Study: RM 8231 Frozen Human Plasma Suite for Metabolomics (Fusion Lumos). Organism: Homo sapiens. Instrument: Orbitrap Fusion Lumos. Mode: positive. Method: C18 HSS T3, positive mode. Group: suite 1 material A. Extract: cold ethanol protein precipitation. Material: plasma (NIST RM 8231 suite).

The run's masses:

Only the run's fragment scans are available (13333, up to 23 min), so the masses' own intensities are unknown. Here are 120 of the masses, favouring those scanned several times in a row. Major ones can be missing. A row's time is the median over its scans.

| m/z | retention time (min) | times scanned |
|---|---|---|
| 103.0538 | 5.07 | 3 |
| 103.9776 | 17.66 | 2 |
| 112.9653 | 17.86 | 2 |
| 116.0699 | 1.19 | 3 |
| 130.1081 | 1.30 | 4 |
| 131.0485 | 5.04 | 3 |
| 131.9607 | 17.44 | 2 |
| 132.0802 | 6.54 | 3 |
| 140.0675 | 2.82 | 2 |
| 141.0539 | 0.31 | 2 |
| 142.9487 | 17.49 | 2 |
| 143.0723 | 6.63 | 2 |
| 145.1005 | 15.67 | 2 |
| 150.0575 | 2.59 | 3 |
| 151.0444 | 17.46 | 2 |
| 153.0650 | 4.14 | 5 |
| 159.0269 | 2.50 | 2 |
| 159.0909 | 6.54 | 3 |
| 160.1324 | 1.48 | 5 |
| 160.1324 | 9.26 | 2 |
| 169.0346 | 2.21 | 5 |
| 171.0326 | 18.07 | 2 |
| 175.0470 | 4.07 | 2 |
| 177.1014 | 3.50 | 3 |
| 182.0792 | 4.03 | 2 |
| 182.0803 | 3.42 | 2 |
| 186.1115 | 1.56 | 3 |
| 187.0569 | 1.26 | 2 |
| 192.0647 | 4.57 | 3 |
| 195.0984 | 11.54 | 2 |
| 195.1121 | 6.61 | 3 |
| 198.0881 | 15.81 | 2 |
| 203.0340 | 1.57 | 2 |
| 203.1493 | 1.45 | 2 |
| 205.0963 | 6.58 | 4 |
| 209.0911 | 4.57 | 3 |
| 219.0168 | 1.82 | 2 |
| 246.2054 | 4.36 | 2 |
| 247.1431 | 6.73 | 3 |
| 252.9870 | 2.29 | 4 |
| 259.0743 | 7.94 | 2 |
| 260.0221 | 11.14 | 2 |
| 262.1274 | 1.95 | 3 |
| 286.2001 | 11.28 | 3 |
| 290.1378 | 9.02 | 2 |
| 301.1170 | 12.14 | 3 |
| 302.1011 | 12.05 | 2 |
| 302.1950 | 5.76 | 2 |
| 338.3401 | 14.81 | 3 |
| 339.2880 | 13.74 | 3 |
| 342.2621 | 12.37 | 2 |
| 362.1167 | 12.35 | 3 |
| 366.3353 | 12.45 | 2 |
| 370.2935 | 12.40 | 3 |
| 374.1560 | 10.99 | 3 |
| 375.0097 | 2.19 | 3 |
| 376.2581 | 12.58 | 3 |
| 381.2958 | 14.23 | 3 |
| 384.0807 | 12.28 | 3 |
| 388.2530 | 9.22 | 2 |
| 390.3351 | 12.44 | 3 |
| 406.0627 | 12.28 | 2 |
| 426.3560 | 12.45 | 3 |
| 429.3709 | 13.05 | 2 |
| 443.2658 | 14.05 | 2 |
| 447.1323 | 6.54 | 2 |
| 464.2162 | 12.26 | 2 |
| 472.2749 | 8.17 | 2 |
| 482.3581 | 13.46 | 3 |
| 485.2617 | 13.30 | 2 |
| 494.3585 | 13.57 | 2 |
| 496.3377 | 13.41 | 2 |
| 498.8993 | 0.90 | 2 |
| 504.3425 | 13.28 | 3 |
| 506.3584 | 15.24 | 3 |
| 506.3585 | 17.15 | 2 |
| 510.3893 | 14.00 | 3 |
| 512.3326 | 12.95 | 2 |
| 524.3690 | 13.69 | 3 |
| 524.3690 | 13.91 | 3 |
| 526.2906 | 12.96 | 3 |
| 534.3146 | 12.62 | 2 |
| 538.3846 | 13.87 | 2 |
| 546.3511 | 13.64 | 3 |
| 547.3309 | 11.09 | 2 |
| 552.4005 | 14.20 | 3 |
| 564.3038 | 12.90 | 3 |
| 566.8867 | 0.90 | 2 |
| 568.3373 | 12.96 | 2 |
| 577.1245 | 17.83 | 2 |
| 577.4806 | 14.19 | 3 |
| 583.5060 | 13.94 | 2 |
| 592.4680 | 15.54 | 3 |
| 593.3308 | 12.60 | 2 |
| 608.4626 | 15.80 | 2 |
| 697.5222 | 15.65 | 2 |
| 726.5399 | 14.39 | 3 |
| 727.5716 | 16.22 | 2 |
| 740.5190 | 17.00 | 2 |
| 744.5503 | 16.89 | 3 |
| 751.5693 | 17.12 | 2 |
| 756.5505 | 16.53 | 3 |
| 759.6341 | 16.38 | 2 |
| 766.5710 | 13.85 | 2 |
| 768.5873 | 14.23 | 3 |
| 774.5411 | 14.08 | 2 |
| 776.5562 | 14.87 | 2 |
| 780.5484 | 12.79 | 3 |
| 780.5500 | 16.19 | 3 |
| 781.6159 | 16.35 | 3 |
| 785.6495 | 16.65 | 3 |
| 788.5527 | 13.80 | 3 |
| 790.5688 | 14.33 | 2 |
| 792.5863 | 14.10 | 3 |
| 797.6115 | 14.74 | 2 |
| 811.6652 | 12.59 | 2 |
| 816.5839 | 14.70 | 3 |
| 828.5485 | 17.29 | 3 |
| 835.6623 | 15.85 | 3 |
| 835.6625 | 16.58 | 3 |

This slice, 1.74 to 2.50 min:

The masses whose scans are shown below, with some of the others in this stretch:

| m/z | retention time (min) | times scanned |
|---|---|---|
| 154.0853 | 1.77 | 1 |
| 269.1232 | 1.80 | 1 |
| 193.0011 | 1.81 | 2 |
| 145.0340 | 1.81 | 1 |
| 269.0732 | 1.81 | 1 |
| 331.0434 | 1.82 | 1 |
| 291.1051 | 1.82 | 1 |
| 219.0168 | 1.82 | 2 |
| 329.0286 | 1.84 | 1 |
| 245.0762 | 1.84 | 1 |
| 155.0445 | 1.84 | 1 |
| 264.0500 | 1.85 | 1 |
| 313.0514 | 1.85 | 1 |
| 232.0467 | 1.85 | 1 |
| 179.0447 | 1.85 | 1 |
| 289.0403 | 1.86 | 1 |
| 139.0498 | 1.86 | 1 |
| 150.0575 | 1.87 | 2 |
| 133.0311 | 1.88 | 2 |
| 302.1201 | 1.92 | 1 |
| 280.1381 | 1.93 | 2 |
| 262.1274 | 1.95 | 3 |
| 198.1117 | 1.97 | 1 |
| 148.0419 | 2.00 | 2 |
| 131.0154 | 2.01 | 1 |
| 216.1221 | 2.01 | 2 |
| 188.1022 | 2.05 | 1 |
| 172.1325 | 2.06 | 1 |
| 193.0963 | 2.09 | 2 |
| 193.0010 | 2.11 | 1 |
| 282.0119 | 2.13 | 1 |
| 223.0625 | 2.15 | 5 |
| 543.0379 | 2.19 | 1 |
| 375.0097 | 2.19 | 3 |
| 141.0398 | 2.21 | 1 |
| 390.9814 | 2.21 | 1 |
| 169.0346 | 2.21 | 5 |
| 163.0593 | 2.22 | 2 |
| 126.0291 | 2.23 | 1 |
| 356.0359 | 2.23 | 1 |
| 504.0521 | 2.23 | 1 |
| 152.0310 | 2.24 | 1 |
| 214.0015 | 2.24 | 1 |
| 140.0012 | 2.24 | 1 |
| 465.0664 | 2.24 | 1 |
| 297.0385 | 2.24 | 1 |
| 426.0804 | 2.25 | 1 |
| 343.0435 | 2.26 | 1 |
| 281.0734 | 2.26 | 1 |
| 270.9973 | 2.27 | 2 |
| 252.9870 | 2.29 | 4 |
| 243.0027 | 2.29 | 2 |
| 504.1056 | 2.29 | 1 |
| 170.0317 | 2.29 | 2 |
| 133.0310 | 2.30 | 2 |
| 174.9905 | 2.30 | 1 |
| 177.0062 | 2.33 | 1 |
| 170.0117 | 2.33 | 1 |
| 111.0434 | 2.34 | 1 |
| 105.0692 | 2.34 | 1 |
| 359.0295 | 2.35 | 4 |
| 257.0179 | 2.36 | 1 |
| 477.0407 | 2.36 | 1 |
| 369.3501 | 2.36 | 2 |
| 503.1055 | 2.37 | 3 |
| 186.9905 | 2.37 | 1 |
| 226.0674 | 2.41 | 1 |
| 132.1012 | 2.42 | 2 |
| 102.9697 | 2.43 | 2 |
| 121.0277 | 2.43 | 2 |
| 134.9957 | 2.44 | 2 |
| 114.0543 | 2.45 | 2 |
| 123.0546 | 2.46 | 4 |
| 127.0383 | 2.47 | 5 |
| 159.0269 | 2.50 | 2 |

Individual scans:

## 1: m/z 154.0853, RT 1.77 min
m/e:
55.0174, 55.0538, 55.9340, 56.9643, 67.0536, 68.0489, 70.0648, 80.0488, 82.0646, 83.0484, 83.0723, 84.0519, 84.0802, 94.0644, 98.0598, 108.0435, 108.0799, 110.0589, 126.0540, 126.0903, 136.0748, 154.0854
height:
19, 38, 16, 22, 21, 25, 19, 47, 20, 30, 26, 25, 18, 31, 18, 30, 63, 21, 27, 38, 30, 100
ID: Tentative composition C8H12NO2+.
Annotated peaks: m/z 55.0174 C3H3O+ | m/z 55.0538 C4H7+ | m/z 67.0536 C5H7+ | m/z 68.0489 C4H6N+ | m/z 70.0648 C4H8N+ | m/z 80.0488 C5H6N+ | m/z 82.0646 C5H8N+ | m/z 83.0484 C5H7O+ | m/z 84.0802 C5H10N+ | m/z 94.0644 C6H8N+ | m/z 98.0598 C5H8NO+ | m/z 108.0435 C6H6NO+ | m/z 108.0799 C7H10N+ | m/z 110.0589 C6H8NO+ | m/z 126.0540 C6H8NO2+ | m/z 126.0903 C7H12NO+ | m/z 136.0748 C8H10NO+ | m/z 154.0854 C8H12NO2+ precursor

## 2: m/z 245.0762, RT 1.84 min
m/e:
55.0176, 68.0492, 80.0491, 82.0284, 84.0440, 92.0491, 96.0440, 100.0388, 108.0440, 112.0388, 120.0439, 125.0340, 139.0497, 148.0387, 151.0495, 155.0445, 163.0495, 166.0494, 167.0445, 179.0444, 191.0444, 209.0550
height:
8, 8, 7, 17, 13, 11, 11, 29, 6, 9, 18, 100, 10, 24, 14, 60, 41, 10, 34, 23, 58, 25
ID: Putatively Pseudouridine (C9H12N2O6, [M+H]+): OCC1OC(c2cnc(O)nc2O)C(O)C1O.
Annotated peaks: m/z 55.0176 C3H3O+ | m/z 68.0492 C4H6N+ | m/z 80.0491 C5H6N+ | m/z 82.0284 C4H4NO+ | m/z 84.0440 C4H6NO+ | m/z 92.0491 C6H6N+ | m/z 96.0440 C5H6NO+ | m/z 108.0440 C6H6NO+ | m/z 112.0388 C5H6NO2+ | m/z 120.0439 C7H6NO+ | m/z 125.0340 C5H5N2O2+ | m/z 139.0497 C6H7N2O2+ | m/z 148.0387 C8H6NO2+ | m/z 151.0495 C7H7N2O2+ | m/z 155.0445 C6H7N2O3+ | m/z 163.0495 C8H7N2O2+ | m/z 166.0494 C8H8NO3+ | m/z 167.0445 C7H7N2O3+ | m/z 179.0444 C8H7N2O3+ | m/z 191.0444 C9H7N2O3+

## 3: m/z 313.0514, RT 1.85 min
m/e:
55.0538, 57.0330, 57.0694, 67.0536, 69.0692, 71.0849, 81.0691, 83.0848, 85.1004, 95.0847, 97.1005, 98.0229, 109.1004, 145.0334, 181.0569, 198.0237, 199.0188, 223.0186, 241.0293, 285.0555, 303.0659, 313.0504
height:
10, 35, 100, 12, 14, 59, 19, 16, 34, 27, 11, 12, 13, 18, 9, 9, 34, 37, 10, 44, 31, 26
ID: Ranked ion formulas (unconfirmed): C9H17N2O6S2+ 0.54. Top candidate: [M+H]+ of C9H16N2O6S2. If C9H17N2O6S2+: fragments: 285.0555 C8H17N2O5S2+, 241.0293 C6H13N2O4S2+, 223.0186 C6H11N2O3S2+, 199.0188 C4H11N2O3S2+, 198.0237 C5H12NO3S2+, 109.1004 C8H13+, 98.0229 C4H4NO2+, 97.1005 C7H13+, 95.0847 C7H11+, 85.1004 C6H13+, 83.0848 C6H11+, 81.0691 C6H9+, 71.0849 C5H11+, 69.0692 C5H9+, 67.0536 C5H7+, 57.0694 C4H9+, 57.0330 C3H5O+, 55.0538 C4H7+. Precursor loses CO to 285.0555.

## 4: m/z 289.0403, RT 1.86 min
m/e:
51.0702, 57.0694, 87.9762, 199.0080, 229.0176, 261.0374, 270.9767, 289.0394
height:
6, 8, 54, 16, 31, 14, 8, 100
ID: Elutes with scan 2, and the two masses fit one molecule, C9H12N2O6, as [M+H]+ there and [M+2Na-H]+ here. From this scan alone: Precursor loses C2H4O2 to 229.0176. Low-mass fragments fit 57.0694 C4H9+.

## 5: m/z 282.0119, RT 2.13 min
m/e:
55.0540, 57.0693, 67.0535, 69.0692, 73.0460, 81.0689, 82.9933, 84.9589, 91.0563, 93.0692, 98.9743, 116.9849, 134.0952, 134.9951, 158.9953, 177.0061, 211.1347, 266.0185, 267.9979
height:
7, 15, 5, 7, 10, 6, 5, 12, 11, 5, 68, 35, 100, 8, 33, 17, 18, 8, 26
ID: Low-mass fragments fit 81.0689 C6H9+, 69.0692 C5H9+, 67.0535 C5H7+, 57.0693 C4H9+, 55.0540 C4H7+.

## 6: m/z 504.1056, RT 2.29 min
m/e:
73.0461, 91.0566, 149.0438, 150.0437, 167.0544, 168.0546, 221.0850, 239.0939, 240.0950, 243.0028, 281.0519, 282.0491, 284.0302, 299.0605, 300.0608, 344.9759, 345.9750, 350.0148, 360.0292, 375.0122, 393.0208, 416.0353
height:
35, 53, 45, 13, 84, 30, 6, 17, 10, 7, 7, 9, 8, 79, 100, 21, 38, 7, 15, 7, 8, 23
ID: Likely siloxane background ion.

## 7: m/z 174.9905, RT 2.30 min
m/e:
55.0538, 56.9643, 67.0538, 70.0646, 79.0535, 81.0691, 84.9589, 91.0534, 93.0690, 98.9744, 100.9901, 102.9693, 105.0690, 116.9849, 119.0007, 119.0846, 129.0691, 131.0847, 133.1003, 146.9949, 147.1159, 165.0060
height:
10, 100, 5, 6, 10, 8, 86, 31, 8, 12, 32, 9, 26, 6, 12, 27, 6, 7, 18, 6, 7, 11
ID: Reads as calcium adduct ion (CaC4H7O5+). This scan alone may not settle the call.

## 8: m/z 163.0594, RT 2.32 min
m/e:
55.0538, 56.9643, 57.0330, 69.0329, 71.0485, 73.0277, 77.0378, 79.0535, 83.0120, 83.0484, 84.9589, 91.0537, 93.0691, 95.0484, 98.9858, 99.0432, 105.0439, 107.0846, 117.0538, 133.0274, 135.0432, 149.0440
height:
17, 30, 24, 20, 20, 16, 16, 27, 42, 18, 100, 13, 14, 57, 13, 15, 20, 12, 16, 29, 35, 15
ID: Tentative composition C6H11O5+.

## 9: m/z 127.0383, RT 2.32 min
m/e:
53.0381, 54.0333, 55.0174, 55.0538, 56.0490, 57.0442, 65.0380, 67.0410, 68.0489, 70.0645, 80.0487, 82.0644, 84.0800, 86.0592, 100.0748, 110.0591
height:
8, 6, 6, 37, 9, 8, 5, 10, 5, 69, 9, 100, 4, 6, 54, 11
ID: Low-mass fragments fit 65.0380 C5H5+, 57.0442 C2H5N2+, 55.0538 C4H7+, 55.0174 C3H3O+, 54.0333 C3H4N+, 53.0381 C4H5+.

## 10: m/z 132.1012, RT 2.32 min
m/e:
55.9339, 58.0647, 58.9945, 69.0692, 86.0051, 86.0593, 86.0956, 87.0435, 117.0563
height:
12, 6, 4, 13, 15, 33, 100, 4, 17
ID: [M+H]+ of C6H13NO2; a weak lead is Isoleucine, CCC(C)C(N)C(=O)O or something close to it.
Annotated peaks: m/z 58.0647 C3H8N+ | m/z 69.0692 C5H9+ | m/z 86.0593 C4H8NO+ | m/z 86.0956 C5H12N+ | m/z 87.0435 C4H7O2+

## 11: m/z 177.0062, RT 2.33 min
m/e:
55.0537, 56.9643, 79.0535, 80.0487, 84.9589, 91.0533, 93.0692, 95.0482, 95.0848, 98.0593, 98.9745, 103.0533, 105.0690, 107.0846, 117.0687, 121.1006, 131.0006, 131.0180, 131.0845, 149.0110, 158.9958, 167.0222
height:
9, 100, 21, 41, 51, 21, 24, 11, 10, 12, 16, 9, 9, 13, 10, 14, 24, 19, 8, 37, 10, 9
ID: Reads as calcium adduct ion (CaC4H9O5+).

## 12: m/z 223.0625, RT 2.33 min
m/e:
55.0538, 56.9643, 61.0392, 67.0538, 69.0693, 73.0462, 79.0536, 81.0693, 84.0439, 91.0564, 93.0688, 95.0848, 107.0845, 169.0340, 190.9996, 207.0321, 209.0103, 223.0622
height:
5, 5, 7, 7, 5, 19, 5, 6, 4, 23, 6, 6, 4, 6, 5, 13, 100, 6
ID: Low-mass fragments fit 95.0848 C7H11+, 93.0688 C7H9+, 81.0693 C6H9+, 67.0538 C5H7+.

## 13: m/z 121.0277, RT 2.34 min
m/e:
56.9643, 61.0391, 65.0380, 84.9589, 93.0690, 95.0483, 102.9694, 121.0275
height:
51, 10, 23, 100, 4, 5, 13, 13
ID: Reads as calcium adduct ion (CaCH9N2O2+).

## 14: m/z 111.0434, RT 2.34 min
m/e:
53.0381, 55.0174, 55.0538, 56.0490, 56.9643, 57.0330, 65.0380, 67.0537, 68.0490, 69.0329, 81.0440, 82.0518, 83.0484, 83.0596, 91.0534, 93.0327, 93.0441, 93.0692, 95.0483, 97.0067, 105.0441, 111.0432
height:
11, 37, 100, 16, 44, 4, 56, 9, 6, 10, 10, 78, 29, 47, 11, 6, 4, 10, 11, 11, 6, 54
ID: C6H7O2+; most likely C6H6O2 as [M+H]+. No structure assigned.
Possible structures for C6H6O2 [M+H]+ (probability): 5% Hydroquinone, Oc1ccc(O)cc1 | 4% Resorcinol, Oc1cccc(O)c1 | 4% Catechol, Oc1ccccc1O | 87% other
Annotated peaks: m/z 53.0381 C4H5+ | m/z 55.0174 C3H3O+ | m/z 55.0538 C4H7+ | m/z 57.0330 C3H5O+ | m/z 65.0380 C5H5+ | m/z 67.0537 C5H7+ | m/z 69.0329 C4H5O+ | m/z 83.0484 C5H7O+ | m/z 93.0327 C6H5O+ | m/z 111.0432 C6H7O2+ precursor

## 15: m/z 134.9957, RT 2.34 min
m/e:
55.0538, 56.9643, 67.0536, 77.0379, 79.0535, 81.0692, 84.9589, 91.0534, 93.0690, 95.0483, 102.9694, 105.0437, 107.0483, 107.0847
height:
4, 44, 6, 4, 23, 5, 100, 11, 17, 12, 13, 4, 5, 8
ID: Reads as calcium adduct ion (CaC2H7O4+).

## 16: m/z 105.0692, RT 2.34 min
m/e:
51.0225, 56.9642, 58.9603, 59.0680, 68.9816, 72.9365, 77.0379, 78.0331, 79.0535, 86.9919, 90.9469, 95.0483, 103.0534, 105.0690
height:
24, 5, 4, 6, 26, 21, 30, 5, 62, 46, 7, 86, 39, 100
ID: Tentative composition C8H9+.

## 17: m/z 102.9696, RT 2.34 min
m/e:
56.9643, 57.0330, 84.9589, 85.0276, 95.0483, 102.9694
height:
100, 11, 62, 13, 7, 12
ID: Reads as calcium adduct ion (CaCH3O3+).

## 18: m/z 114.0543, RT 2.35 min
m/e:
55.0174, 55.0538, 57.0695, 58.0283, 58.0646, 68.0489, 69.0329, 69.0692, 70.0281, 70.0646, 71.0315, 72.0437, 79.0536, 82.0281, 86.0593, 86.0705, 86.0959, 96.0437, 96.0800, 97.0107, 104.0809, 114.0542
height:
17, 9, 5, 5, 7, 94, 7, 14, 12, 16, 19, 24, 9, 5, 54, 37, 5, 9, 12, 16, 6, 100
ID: C5H8NO2+; most likely C5H7NO2 as [M+H]+. No structure assigned.
Annotated peaks: m/z 55.0174 C3H3O+ | m/z 55.0538 C4H7+ | m/z 58.0283 C2H4NO+ | m/z 58.0646 C3H8N+ | m/z 68.0489 C4H6N+ | m/z 69.0329 C4H5O+ | m/z 70.0281 C3H4NO+ | m/z 70.0646 C4H8N+ | m/z 72.0437 C3H6NO+ | m/z 82.0281 C4H4NO+ | m/z 86.0593 C4H8NO+ | m/z 96.0437 C5H6NO+ | m/z 114.0542 C5H8NO2+ precursor

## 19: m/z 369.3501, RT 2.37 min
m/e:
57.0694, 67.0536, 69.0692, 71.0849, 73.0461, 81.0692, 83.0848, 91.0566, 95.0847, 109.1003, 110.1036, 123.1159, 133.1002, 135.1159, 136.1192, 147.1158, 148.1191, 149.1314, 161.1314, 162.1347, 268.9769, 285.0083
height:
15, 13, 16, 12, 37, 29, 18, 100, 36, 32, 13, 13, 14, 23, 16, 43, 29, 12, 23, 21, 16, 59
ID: Composition C27H45+; not identified further. This scan alone may not settle the call.
Possible structures (probability): 16% Cholestan-3-One, CC(C)CCCC(C)C1CCC2C3CCC4CC(=O)CCC4(C)C3CCC12C as [M+H-H2O]+ | 6% 5-beta-cholestan-3-beta,6-beta-diol, CC(C)CCCC(C)C1CCC2C3CC(O)C4CC(O)CCC4(C)C3CCC12C as [M+H-2H2O]+ | 6% 5beta-cholestane-3alpha,7alpha-diol, CC(C)CCCC(C)C1CCC2C3C(O)CC4CC(O)CCC4(C)C3CCC12C as [M+H-2H2O]+ | 5% 5alpha-Hydroxycholesterol, CC(C)CCCC(C)C1CCC2C3CCC4(O)CC(O)CCC4(C)C3CCC12C as [M+H-2H2O]+ | 5% CC(C)CCCC(C)C1CCC2C3CCC4CC(O)CC(O)C4(C)C3CCC12C as [M+H-2H2O]+ | 62% other
Annotated peaks: m/z 57.0694 C4H9+ | m/z 67.0536 C5H7+ | m/z 69.0692 C5H9+ | m/z 71.0849 C5H11+ | m/z 81.0692 C6H9+ | m/z 83.0848 C6H11+ | m/z 95.0847 C7H11+ | m/z 109.1003 C8H13+ | m/z 123.1159 C9H15+ | m/z 133.1002 C10H13+ | m/z 135.1159 C10H15+ | m/z 147.1158 C11H15+ | m/z 149.1314 C11H17+ | m/z 161.1314 C12H17+

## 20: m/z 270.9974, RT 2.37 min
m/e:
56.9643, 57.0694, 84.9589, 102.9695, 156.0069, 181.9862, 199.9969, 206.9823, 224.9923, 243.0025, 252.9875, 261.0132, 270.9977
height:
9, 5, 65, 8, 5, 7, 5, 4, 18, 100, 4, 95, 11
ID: Reads as calcium adduct ion (CaC6H7N4O6+).

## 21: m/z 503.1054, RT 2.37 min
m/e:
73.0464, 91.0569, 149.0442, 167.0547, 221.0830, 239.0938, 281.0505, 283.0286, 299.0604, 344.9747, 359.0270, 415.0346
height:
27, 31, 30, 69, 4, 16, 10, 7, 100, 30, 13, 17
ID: Low-mass fragments fit 167.0547 C6H7N4O2+, 149.0442 C6H5N4O+.

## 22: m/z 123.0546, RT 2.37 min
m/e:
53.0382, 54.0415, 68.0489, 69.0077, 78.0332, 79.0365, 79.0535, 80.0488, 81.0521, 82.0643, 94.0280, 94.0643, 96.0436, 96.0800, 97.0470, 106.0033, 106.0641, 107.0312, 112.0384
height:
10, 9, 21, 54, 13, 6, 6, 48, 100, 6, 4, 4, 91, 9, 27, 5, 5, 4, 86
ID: C6H7N2O+; most likely C6H6N2O as [M+H]+. No structure assigned.
Possible structures for C6H6N2O [M+H]+ (probability): 26% Nicotinamide, NC(=O)c1cccnc1 | 74% other
Annotated peaks: m/z 53.0382 C4H5+ | m/z 68.0489 C4H6N+ | m/z 69.0077 C2HN2O+ | m/z 78.0332 C5H4N+ | m/z 80.0488 C5H6N+ | m/z 94.0280 C5H4NO+ | m/z 96.0436 C5H6NO+

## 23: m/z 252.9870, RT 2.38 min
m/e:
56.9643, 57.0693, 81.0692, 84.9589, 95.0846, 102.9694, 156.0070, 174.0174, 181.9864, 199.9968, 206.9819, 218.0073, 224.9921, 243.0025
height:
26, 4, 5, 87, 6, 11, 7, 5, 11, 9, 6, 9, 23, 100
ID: Reads as calcium adduct ion (CaC6H5N4O5+).

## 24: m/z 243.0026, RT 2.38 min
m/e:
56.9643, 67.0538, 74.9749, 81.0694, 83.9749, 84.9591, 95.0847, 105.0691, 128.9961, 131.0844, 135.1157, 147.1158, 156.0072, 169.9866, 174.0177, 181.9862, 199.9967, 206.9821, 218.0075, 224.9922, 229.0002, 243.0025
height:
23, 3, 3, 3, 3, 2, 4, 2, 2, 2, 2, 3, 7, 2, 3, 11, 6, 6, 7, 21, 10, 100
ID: Reads as calcium adduct ion (CaC5H7N4O5+).

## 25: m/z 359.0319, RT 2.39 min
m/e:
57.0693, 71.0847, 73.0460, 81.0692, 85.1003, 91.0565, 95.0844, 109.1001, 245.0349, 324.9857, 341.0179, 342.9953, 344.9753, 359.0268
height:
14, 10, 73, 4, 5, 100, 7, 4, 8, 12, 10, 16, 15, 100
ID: Low-mass fragments fit 95.0844 C7H11+, 71.0847 C5H11+, 57.0693 C4H9+.

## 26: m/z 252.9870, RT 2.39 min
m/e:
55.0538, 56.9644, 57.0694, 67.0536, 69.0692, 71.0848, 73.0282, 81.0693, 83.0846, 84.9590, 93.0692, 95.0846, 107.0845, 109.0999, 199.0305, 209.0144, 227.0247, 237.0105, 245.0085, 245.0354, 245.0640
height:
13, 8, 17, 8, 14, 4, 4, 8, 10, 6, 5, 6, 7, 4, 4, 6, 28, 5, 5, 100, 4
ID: Not annotated.

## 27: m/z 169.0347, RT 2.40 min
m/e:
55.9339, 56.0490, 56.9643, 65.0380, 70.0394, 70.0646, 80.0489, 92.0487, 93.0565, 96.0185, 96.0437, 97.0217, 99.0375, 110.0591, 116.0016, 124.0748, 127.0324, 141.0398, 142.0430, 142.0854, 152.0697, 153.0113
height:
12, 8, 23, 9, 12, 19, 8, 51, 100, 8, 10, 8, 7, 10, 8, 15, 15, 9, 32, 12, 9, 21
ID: Tentative composition C5H5N4O3+. This scan alone may not settle the call. Much of the strong signal is not assigned to this ion.

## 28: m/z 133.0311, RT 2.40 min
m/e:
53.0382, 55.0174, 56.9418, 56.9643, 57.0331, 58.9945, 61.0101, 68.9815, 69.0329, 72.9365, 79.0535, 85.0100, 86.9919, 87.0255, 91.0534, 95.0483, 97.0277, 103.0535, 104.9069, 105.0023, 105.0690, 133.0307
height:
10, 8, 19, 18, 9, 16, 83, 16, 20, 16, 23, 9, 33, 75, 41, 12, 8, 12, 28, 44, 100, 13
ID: Composition C5H9O2S+; not identified further. This scan alone may not settle the call. Much of the strong signal is not assigned to this ion.

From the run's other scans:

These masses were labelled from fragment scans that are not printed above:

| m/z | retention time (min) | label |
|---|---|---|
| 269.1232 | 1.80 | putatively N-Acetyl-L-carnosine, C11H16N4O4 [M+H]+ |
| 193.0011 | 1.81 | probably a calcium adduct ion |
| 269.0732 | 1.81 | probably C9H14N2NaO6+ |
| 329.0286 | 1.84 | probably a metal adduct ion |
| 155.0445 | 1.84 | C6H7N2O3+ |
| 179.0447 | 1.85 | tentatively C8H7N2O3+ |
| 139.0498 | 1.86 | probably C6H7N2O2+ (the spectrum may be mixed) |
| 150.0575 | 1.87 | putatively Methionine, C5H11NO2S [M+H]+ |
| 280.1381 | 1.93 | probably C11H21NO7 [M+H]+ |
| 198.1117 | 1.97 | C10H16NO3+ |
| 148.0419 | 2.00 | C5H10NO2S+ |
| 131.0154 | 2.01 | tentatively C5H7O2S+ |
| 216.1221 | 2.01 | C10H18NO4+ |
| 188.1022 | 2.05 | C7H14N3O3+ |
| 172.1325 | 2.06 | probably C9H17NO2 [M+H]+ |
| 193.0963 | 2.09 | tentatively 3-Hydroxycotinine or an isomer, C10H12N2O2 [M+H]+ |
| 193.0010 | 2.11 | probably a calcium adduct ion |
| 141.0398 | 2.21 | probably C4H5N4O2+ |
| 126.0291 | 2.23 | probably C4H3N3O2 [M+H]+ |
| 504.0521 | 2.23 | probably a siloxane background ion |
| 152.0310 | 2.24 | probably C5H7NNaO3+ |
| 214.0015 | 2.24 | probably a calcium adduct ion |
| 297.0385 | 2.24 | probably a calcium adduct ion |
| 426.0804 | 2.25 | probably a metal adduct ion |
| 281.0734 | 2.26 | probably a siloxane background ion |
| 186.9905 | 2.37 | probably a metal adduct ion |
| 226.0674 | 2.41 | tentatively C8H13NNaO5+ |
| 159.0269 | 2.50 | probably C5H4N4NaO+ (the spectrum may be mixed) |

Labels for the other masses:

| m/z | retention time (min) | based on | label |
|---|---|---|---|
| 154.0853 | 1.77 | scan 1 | tentatively C8H12NO2+ |
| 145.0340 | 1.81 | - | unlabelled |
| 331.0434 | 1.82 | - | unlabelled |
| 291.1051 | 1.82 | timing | probably [M+Na]+ of the molecule that gives 269.1232 (putatively N-Acetyl-L-carnosine) |
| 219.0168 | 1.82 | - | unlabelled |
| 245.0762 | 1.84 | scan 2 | putatively Pseudouridine, C9H12N2O6 [M+H]+ |
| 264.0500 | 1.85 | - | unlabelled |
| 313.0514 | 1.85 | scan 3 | unlabelled |
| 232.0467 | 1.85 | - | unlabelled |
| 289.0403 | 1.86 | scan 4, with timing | probably [M+2Na-H]+ of the molecule that gives 245.0762 (putatively Pseudouridine) |
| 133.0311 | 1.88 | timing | probably [M+H-NH3]+ of the molecule that gives 150.0575 (putatively Methionine) |
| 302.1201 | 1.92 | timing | probably [M+Na]+ of the molecule that gives 280.1381 (C11H21NO7) |
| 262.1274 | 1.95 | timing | probably [M+H-H2O]+ of the molecule that gives 280.1381 (C11H21NO7) |
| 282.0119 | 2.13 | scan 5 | unlabelled |
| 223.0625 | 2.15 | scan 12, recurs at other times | unlabelled (perhaps background, or a peak's tail) |
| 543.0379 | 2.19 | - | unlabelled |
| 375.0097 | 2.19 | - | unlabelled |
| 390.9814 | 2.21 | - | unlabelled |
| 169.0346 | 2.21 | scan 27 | tentatively C5H5N4O3+ (the spectrum may be mixed) |
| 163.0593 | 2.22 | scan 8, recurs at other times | tentatively C6H11O5+ (perhaps background, or a peak's tail) |
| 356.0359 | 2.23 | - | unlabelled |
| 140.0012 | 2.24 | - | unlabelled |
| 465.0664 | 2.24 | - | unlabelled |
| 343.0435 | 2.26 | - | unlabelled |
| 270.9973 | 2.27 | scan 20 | probably a calcium adduct ion |
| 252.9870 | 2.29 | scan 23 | probably a calcium adduct ion |
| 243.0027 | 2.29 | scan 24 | probably a calcium adduct ion |
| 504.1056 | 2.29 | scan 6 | probably a siloxane background ion |
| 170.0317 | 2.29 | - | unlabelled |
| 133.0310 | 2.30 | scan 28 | probably C5H9O2S+ (the spectrum may be mixed) |
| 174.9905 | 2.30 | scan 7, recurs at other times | probably a calcium adduct ion (perhaps background, or a peak's tail) |
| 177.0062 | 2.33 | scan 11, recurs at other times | probably a calcium adduct ion (perhaps background, or a peak's tail) |
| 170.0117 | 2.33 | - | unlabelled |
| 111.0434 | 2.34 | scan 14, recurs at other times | probably C6H6O2 [M+H]+ (perhaps background, or a peak's tail) |
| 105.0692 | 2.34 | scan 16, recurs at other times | tentatively C8H9+ (perhaps background, or a peak's tail) |
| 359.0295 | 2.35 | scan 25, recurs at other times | unlabelled (perhaps background, or a peak's tail) |
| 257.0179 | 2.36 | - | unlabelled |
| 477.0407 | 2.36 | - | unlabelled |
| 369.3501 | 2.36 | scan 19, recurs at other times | probably C27H45+ (perhaps background, or a peak's tail) |
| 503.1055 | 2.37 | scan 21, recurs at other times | unlabelled (perhaps background, or a peak's tail) |
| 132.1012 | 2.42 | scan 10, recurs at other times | tentatively Isoleucine or an isomer, C6H13NO2 [M+H]+ (perhaps background, or a peak's tail) |
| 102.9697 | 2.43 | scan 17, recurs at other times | probably a calcium adduct ion (perhaps background, or a peak's tail) |
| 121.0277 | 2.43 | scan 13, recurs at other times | probably a calcium adduct ion (perhaps background, or a peak's tail) |
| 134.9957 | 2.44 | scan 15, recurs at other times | probably a calcium adduct ion (perhaps background, or a peak's tail) |
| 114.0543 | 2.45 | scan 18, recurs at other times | probably C5H7NO2 [M+H]+ (perhaps background, or a peak's tail) |
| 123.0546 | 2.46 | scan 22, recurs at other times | probably C6H6N2O [M+H]+ (perhaps background, or a peak's tail) |
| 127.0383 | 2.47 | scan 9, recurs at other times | unlabelled (perhaps background, or a peak's tail) |

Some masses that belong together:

- At 1.80 min, 2 masses probably come from one molecule, putatively N-Acetyl-L-carnosine (C11H16N4O4): 269.1232 [M+H]+ and 291.1051 [M+Na]+.
- At 1.84 min, 2 masses probably come from one molecule, putatively Pseudouridine (C9H12N2O6): 245.0762 [M+H]+ and 289.0403 [M+2Na-H]+.
- At 1.87 min, 2 masses probably come from one molecule, putatively Methionine (C5H11NO2S): 150.0575 [M+H]+ and 133.0311 [M+H-NH3]+.
- At 1.93 min, 3 masses probably come from one molecule, C11H21NO7: 280.1381 [M+H]+, 302.1201 [M+Na]+ and 262.1274 [M+H-H2O]+.